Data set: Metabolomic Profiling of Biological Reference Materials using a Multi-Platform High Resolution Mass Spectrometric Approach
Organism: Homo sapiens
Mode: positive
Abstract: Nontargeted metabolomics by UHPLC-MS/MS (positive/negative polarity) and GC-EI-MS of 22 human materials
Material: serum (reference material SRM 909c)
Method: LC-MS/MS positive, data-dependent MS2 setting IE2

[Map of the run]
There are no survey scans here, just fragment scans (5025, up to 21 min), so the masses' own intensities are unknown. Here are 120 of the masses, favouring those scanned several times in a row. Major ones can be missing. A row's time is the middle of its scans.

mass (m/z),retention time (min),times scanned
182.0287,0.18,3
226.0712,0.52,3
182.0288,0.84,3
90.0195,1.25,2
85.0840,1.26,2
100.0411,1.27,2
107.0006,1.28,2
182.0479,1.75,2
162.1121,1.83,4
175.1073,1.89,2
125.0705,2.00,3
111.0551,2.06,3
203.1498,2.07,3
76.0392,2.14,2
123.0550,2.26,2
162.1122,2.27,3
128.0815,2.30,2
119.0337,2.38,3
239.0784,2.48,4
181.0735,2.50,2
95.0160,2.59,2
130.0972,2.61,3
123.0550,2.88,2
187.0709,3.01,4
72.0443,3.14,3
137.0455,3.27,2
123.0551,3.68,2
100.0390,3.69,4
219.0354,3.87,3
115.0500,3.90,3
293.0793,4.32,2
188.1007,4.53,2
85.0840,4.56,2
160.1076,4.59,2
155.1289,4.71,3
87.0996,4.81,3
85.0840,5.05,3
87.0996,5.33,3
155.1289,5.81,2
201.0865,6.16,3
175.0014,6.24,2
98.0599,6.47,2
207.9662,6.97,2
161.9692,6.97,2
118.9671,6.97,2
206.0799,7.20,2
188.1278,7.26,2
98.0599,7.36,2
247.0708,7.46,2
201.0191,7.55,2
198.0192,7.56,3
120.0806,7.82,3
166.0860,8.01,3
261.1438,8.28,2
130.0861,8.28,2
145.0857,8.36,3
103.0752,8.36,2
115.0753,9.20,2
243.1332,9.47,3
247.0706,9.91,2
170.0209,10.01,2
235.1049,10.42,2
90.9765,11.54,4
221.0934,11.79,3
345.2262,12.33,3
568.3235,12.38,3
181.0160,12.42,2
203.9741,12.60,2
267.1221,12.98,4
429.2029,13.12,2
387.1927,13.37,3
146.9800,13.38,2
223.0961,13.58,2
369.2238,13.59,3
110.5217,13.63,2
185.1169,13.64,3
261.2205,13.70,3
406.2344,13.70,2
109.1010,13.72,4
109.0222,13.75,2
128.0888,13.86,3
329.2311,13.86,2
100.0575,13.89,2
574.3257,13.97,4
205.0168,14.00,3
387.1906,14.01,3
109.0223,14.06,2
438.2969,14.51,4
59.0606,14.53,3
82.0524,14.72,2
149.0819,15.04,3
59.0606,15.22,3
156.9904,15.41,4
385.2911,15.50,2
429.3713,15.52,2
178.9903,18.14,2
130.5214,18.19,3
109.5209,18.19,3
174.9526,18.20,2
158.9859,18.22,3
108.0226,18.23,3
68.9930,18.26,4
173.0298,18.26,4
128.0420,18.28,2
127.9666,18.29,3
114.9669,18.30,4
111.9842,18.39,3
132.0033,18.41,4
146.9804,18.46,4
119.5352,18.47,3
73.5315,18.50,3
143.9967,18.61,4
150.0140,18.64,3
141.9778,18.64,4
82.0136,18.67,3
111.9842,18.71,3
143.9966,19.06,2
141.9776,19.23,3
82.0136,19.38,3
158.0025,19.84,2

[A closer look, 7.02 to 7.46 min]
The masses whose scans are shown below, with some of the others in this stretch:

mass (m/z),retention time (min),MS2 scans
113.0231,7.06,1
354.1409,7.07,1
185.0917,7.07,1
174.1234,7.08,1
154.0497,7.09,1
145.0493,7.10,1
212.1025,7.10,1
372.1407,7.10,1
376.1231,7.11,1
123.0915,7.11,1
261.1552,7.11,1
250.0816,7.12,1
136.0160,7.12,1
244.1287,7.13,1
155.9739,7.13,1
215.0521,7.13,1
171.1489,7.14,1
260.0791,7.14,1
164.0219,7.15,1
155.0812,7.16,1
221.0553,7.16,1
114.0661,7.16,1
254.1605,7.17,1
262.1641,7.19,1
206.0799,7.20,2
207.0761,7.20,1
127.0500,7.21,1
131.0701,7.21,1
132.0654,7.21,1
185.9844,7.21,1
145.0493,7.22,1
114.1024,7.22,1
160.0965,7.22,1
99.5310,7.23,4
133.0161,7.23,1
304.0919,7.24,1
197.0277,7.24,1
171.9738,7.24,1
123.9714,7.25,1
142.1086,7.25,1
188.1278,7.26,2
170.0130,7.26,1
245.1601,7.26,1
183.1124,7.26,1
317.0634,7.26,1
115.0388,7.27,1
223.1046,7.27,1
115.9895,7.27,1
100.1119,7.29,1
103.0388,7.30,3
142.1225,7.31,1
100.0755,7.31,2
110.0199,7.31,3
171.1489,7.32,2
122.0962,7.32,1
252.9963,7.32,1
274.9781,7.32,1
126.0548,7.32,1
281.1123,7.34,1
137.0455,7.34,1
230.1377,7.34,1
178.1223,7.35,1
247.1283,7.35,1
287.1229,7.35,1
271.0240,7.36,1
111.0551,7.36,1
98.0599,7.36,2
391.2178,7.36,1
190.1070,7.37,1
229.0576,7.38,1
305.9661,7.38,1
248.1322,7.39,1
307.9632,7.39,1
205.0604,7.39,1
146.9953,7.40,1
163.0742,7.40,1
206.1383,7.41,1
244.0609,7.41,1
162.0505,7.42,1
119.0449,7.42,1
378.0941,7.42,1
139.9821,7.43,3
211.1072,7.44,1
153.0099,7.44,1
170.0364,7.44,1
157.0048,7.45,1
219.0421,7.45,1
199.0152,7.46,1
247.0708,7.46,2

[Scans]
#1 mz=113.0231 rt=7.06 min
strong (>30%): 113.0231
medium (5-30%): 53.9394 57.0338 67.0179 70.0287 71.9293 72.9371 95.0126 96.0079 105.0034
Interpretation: Losses from the precursor: H2O to 95.0126, CH2O2 to 67.0179. By mass alone: 95.0126 C5H3O2+, 67.0179 C4H3O+, 57.0338 C3H5O+.

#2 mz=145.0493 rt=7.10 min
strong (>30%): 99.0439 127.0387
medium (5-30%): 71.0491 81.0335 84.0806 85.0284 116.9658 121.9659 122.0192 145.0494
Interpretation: Fragment formulas: 127.0387 C6H7O3+, 99.0439 C5H7O2+, 71.0491 C4H7O+. Composition C6H9O4+; not identified further. Confidence 1.00.

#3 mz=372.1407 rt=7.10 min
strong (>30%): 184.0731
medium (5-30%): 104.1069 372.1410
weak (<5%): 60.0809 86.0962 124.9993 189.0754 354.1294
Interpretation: Peaks explained: 184.0731 C5H15NO4P+, 104.1069 C5H14NO+, 86.0962 C5H12N+. Ion C13H27NO9P+, likely [M+H]+ of C13H26NO9P; structure open. Confidence 0.97. Likely class: Glycerophospholipids.

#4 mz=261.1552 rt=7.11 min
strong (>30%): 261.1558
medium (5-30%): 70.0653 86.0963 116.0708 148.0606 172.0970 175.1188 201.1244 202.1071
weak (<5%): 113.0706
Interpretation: Best ion formula, uncertain: C10H21N4O4+. This ion alone may not settle the call. Confidence 0.73.

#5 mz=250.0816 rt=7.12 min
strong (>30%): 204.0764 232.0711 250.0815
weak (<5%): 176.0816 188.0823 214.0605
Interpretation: Fragment formulas: 232.0711 C11H10N3O3+, 204.0764 C10H10N3O2+. Ion C11H12N3O4+, likely [M+H]+ of C11H11N3O4; structure open. Confidence 0.83.
Ranked candidates for C11H11N3O4 [M+H]+:
0.21 CC(C)c1cc(C(=O)O)nc2[nH]c(=O)[nH]c(=O)c12
0.79 other

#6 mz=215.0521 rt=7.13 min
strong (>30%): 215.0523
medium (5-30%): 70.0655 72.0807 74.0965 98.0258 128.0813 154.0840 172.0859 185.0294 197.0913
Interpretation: No annotation.

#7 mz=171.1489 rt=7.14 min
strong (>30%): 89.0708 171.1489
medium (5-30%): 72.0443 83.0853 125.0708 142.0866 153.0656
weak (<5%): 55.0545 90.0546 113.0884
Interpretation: Peaks explained: 89.0708 C3H9N2O+, 83.0853 C6H11+, 72.0443 C3H6NO+. Ion C9H19N2O+, likely [M+H]+ of C9H18N2O; structure open. Confidence 0.94.
Ranked candidates for C9H18N2O [M+H]+:
0.35 3-Cyclohexyl-1,1-dimethylurea, CN(C)C(=O)NC1CCCCC1
0.65 other

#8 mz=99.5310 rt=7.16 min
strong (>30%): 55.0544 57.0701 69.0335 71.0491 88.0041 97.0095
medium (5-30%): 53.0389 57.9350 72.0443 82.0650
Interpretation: Unassigned.

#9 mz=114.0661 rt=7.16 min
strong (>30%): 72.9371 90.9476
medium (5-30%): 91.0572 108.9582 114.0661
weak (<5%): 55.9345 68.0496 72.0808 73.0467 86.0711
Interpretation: Best ion formula, uncertain: C4H8N3O+. This spectrum alone may not be enough to confirm it. Much of the strong signal is not assigned to this ion.

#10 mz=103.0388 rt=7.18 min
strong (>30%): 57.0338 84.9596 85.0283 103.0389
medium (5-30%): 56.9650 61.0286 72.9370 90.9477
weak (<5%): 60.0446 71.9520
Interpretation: Fragments: 85.0283 C4H5O2+, 57.0338 C3H5O+. Ion C4H7O3+, likely [M+H]+ of C4H6O3; structure open. Confidence 0.99.
Ranked candidates for C4H6O3 [M+H]+:
0.09 Acetoacetic acid, CC(=O)CC(=O)O
0.06 O=C1CC(O)CO1
0.05 3,4-dihydroxybut-3-en-2-one, CC(=O)C(O)=CO
0.80 other

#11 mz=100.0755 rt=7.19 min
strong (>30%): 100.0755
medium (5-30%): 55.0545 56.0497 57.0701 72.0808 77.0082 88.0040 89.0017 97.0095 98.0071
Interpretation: Assigned product ions: 72.0808 C4H10N+, 57.0701 C4H9+, 55.0545 C4H7+. Composition C5H10NO+; not identified further. Confidence 1.00.
Ranked candidates for C5H9NO [M+H]+:
0.18 butan-2-one cyanohydrin, CCC(C)(O)C#N
0.82 other

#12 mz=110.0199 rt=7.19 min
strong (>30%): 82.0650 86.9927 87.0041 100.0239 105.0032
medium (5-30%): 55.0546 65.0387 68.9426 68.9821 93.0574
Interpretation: By mass alone: 65.0387 C5H5+.

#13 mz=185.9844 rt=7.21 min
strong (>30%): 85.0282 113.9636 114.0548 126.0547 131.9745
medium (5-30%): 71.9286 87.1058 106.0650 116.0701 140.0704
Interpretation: Unknown.

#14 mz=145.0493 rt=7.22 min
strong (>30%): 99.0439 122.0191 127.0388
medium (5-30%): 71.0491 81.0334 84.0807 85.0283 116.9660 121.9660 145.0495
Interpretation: Assigned product ions: 127.0388 C6H7O3+, 99.0439 C5H7O2+, 85.0283 C4H5O2+, 71.0491 C4H7O+. Composition C6H9O4+; not identified further. Confidence 1.00.

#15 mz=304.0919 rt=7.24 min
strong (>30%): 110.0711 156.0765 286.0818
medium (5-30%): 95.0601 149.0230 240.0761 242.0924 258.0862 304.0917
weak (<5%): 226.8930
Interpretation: Losses from the precursor: H2O to 286.0818, CH2O2 + H2O to 240.0761. Peaks explained: 286.0818 C14H12N3O4+, 240.0761 C13H10N3O2+, 156.0765 C6H10N3O2+, 110.0711 C5H8N3+. [M+H]+ of C14H13N3O5; best candidate, uncertain: O=C(O)c1ccccc1C(=O)NC(Cc1cnc[nH]1)C(=O)O. Confidence 0.57. Likely class: Carboxylic acids and derivatives.
Ranked candidates for C14H13N3O5 [M+H]+:
0.57 O=C(O)c1ccccc1C(=O)NC(Cc1cnc[nH]1)C(=O)O
0.43 other

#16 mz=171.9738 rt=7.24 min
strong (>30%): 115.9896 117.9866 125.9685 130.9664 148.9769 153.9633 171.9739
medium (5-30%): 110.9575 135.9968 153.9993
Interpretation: Losses from the precursor: H2O to 153.9633, HCl to 135.9968, CH2O2 to 125.9685.

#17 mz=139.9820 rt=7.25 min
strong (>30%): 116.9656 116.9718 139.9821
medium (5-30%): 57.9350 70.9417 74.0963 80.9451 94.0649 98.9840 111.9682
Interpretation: Reads as inorganic or metal-containing ion. Confidence 0.80.

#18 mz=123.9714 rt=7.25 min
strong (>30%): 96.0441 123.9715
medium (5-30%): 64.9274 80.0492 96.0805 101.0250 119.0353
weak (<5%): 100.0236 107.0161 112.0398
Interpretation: No annotation.

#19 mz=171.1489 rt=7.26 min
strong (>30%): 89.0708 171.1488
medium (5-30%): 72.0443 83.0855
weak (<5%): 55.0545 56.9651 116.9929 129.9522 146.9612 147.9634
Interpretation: Fragments: 89.0708 C3H9N2O+, 83.0855 C6H11+, 72.0443 C3H6NO+, 55.0545 C4H7+. Ion C9H19N2O+, likely [M+H]+ of C9H18N2O; structure open. Confidence 0.89.
Ranked candidates for C9H18N2O [M+H]+:
0.28 3-Cyclohexyl-1,1-dimethylurea, CN(C)C(=O)NC1CCCCC1
0.72 other

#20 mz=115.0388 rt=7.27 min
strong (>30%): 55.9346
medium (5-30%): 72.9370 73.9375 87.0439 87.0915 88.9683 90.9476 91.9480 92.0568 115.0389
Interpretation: Losses from the precursor: CO to 87.0439. Composition C5H7O3+; not identified further. A better scan would help confirm this. Much of the strong signal is not assigned to this ion.

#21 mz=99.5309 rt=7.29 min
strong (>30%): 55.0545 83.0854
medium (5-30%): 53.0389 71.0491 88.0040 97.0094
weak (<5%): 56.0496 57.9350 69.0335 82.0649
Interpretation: No confident match or formula.

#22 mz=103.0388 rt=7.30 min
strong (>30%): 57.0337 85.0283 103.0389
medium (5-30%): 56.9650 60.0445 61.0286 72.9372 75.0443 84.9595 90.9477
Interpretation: Fragments: 85.0283 C4H5O2+, 57.0337 C3H5O+. Ion C4H7O3+, likely [M+H]+ of C4H6O3; structure open. Confidence 0.97.
Ranked candidates for C4H6O3 [M+H]+:
0.09 Acetoacetic acid, CC(=O)CC(=O)O
0.06 O=C1CC(O)CO1
0.05 3,4-dihydroxybut-3-en-2-one, CC(=O)C(O)=CO
0.80 other

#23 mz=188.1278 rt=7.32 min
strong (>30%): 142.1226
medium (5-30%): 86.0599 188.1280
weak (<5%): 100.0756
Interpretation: Fragment formulas: 142.1226 C8H16NO+, 86.0599 C4H8NO+. Ion C9H18NO3+, likely [M+H]+ of C9H17NO3; structure open. Confidence 0.96.

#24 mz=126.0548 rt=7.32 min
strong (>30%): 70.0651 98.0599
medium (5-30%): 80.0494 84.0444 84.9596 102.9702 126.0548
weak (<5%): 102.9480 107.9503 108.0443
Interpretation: Fragment formulas: 98.0599 C5H8NO+, 80.0494 C5H6N+, 70.0651 C4H8N+. Composition C6H8NO2+; not identified further. Confidence 0.98.

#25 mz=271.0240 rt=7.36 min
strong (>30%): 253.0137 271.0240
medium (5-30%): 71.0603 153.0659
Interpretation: Losses from the precursor: H2O to 253.0137. Best ion formula, uncertain: C9H12NaO6S+. This ion alone may not settle the call. Confidence 0.89.

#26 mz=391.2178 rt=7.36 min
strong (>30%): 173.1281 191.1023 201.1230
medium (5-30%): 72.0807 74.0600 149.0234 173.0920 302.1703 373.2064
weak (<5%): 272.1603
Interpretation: Peaks explained: 191.1023 C7H15N2O4+, 173.1281 C8H17N2O2+. Ion C16H31N4O7+, likely [M+H]+ of C16H30N4O7; structure open. Confidence 0.96.

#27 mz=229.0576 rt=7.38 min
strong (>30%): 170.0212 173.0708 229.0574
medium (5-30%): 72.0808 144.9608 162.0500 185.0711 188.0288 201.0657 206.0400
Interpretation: By mass alone: 72.0808 C4H10N+.

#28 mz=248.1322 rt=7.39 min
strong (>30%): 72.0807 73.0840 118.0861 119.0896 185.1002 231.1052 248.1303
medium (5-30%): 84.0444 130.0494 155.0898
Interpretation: Losses from the precursor: NH3 to 231.1052, C5H7NO3 to 119.0896. Composition C10H19N2O5+; not identified further. The selected precursor is its M+1 isotope peak.

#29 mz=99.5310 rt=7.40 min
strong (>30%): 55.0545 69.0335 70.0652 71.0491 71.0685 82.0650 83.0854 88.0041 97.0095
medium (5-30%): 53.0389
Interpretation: Unassigned.

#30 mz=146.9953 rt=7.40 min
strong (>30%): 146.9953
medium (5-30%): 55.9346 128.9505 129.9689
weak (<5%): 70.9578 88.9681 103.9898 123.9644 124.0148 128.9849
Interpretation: Losses from the precursor: NH3 to 129.9689, HNCO to 103.9898. Peaks explained: 129.9689 C4HClNO2+, 128.9849 C4H2ClN2O+, 103.9898 C3H3ClNO+. Composition C4H4ClN2O2+; not identified further.

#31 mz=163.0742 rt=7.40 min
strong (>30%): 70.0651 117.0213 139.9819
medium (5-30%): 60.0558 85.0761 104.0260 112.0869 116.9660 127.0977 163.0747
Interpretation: Losses from the precursor: HCl to 127.0977. Fragments: 117.0213 C4H6ClN2+, 70.0651 C4H8N+. Best ion formula, uncertain: C5H12ClN4+. Confidence 0.51.

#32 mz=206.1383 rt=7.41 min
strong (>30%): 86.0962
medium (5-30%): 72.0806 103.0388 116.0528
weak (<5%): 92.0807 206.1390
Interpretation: Assigned ions: 103.0388 C4H7O3+, 86.0962 C5H12N+, 72.0806 C4H10N+. Ion C9H20NO4+, likely [M+H]+ of C9H19NO4; structure open. Confidence 0.75. Likely class: Carboxylic acids and derivatives.

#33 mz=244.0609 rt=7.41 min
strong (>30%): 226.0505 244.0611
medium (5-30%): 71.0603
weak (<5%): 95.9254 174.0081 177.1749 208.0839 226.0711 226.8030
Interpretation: Ion C8H15NNaO4S+, likely [M+Na]+ of C8H15NO4S; structure open. This ion alone may not settle the call. Confidence 0.93.

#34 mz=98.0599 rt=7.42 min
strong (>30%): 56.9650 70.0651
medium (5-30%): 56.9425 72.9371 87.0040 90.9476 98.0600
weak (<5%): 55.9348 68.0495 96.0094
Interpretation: Losses from the precursor: CO to 70.0651. [M+H-H2O]+ of C5H9NO2, probably Proline, O=C(O)C1CCCN1. Confidence 0.86. Likely class: Carboxylic acids and derivatives.
Ranked candidates for C5H9NO2 [M+H-H2O]+:
0.86 Proline, O=C(O)C1CCCN1
0.14 other

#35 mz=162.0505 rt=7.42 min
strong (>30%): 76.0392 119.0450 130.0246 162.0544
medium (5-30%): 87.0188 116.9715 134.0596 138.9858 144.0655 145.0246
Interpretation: Assigned ions: 130.0246 C3H4N3O3+, 119.0450 C3H7N2O3+. Ion C4H8N3O4+, likely [M+H]+ of C4H7N3O4; structure open. Confidence 0.91. Likely class: Carboxylic acids and derivatives.
Ranked candidates for C4H7N3O4 [M+H]+:
0.24 methyl N-(carbamoylcarbamoyl)carbamate, COC(=O)NC(=O)NC(N)=O
0.04 2-(carbamoylcarbamoylamino)acetic acid, NC(=O)NC(=O)NCC(=O)O
0.72 other

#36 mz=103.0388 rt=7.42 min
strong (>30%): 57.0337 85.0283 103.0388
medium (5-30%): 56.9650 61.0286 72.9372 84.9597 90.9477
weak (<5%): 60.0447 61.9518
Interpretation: Assigned product ions: 85.0283 C4H5O2+, 61.0286 C2H5O2+, 57.0337 C3H5O+. Ion C4H7O3+, likely [M+H]+ of C4H6O3; structure open. Confidence 0.98.
Ranked candidates for C4H6O3 [M+H]+:
0.04 Acetoacetic acid, CC(=O)CC(=O)O
0.04 O=C1CC(O)CO1
0.04 3,4-dihydroxybut-3-en-2-one, CC(=O)C(O)=CO
0.88 other

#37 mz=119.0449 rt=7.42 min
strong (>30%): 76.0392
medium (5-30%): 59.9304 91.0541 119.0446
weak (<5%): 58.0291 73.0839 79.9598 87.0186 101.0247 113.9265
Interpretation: Losses from the precursor: HNCO to 76.0392. Tentatively Hydantoic acid, NC(=O)NCC(=O)O or a related isomer (C3H6N2O3, [M+H]+). Confidence 0.51. Likely class: Carboxylic acids and derivatives.
Ranked candidates for C3H6N2O3 [M+H]+:
0.46 Hydantoic acid, NC(=O)NCC(=O)O
0.54 other

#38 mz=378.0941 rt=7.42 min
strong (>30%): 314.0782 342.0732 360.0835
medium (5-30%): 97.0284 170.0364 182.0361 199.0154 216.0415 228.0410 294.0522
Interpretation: Losses from the precursor: H2O to 360.0835, 2 H2O to 342.0732, CH2O2 + H2O to 314.0782, C6H10O5 to 216.0415. By mass alone: 97.0284 C5H5O2+. Ranked ion formulas (unconfirmed): C19H17NNaO6+ 0.45; C14H21NO9P+ 0.28; C16H21KNO7+ 0.25. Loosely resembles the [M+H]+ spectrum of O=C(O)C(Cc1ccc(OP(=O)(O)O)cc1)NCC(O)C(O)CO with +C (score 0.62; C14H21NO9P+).

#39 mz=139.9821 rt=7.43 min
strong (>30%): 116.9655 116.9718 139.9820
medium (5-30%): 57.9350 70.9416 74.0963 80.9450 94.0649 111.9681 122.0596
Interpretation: Reads as inorganic or metal-containing ion. Confidence 0.80.

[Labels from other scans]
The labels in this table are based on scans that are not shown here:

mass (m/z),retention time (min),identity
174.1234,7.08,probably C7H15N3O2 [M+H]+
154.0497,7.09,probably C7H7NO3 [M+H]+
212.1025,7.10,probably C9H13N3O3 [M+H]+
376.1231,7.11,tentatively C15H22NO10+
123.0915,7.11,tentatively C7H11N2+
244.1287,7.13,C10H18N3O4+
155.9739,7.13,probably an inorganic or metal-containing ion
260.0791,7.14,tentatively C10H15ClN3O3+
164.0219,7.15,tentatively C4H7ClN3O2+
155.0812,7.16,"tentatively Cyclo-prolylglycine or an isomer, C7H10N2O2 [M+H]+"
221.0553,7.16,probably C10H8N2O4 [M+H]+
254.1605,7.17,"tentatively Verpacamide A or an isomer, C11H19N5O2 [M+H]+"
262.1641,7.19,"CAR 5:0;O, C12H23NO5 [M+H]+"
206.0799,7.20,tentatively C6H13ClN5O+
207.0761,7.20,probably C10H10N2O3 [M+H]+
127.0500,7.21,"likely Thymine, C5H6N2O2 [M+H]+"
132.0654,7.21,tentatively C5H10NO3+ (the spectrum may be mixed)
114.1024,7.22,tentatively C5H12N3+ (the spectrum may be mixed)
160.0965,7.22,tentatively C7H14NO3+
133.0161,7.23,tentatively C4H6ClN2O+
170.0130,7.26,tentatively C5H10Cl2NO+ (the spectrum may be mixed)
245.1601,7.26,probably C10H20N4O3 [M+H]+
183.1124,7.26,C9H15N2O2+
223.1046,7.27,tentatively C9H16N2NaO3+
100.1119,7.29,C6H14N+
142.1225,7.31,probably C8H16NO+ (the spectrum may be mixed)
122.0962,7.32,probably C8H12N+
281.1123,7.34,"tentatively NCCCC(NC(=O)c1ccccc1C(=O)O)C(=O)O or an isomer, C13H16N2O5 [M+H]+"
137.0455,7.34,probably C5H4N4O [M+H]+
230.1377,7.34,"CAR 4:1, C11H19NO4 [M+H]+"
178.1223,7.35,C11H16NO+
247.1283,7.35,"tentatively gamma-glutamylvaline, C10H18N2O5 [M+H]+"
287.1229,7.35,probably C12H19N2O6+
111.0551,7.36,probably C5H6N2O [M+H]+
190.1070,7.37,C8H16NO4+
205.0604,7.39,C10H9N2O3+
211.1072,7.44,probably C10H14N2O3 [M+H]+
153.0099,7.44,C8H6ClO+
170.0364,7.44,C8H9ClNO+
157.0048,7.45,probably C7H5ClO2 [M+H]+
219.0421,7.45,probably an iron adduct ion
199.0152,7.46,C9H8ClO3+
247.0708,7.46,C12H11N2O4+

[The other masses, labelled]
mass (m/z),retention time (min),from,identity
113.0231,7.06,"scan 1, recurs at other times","unknown (perhaps background, or a peak's tail)"
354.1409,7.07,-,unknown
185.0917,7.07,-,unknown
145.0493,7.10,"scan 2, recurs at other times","C6H9O4+ (perhaps background, or a peak's tail)"
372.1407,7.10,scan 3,probably C13H26NO9P [M+H]+
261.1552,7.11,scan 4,tentatively C10H21N4O4+
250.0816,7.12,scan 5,probably C11H11N3O4 [M+H]+
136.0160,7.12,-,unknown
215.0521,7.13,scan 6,unknown
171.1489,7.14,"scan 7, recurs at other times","probably C9H18N2O [M+H]+ (perhaps background, or a peak's tail)"
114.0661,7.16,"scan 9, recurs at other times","tentatively C4H8N3O+ (the spectrum may be mixed) (perhaps background, or a peak's tail)"
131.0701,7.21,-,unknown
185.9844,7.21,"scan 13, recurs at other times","unknown (perhaps background, or a peak's tail)"
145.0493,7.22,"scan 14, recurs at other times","C6H9O4+ (perhaps background, or a peak's tail)"
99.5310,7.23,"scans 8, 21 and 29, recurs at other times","unknown (perhaps background, or a peak's tail)"
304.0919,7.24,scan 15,"tentatively O=C(O)c1ccccc1C(=O)NC(Cc1cnc[nH]1)C(=O)O, C14H13N3O5 [M+H]+"
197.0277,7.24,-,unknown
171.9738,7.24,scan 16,unknown
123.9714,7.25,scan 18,unknown
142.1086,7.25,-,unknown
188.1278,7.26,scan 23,probably C9H17NO3 [M+H]+
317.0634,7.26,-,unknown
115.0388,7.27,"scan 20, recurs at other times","probably C5H7O3+ (the spectrum may be mixed) (perhaps background, or a peak's tail)"
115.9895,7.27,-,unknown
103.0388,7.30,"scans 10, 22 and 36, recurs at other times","probably C4H6O3 [M+H]+ (perhaps background, or a peak's tail)"
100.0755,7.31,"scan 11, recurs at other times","C5H10NO+ (perhaps background, or a peak's tail)"
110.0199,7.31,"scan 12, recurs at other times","unknown (perhaps background, or a peak's tail)"
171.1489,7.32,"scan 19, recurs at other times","probably C9H18N2O [M+H]+ (perhaps background, or a peak's tail)"
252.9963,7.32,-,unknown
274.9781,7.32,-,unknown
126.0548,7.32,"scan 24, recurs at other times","C6H8NO2+ (perhaps background, or a peak's tail)"
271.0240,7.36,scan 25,tentatively C9H12NaO6S+
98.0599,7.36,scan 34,"likely Proline, C5H9NO2 [M+H-H2O]+"
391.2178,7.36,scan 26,probably C16H30N4O7 [M+H]+
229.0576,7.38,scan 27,unknown
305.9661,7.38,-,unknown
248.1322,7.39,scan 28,perhaps an isotope peak of C10H19N2O5+
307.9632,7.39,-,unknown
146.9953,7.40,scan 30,probably C4H4ClN2O2+
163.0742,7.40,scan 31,tentatively C5H12ClN4+
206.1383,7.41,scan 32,probably C9H19NO4 [M+H]+
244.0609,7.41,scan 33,probably C8H15NO4S [M+Na]+
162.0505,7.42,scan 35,probably C4H7N3O4 [M+H]+
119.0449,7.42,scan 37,"tentatively Hydantoic acid or an isomer, C3H6N2O3 [M+H]+"
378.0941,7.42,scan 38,unknown
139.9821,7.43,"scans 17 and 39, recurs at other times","probably an inorganic or metal-containing ion (perhaps background, or a peak's tail)"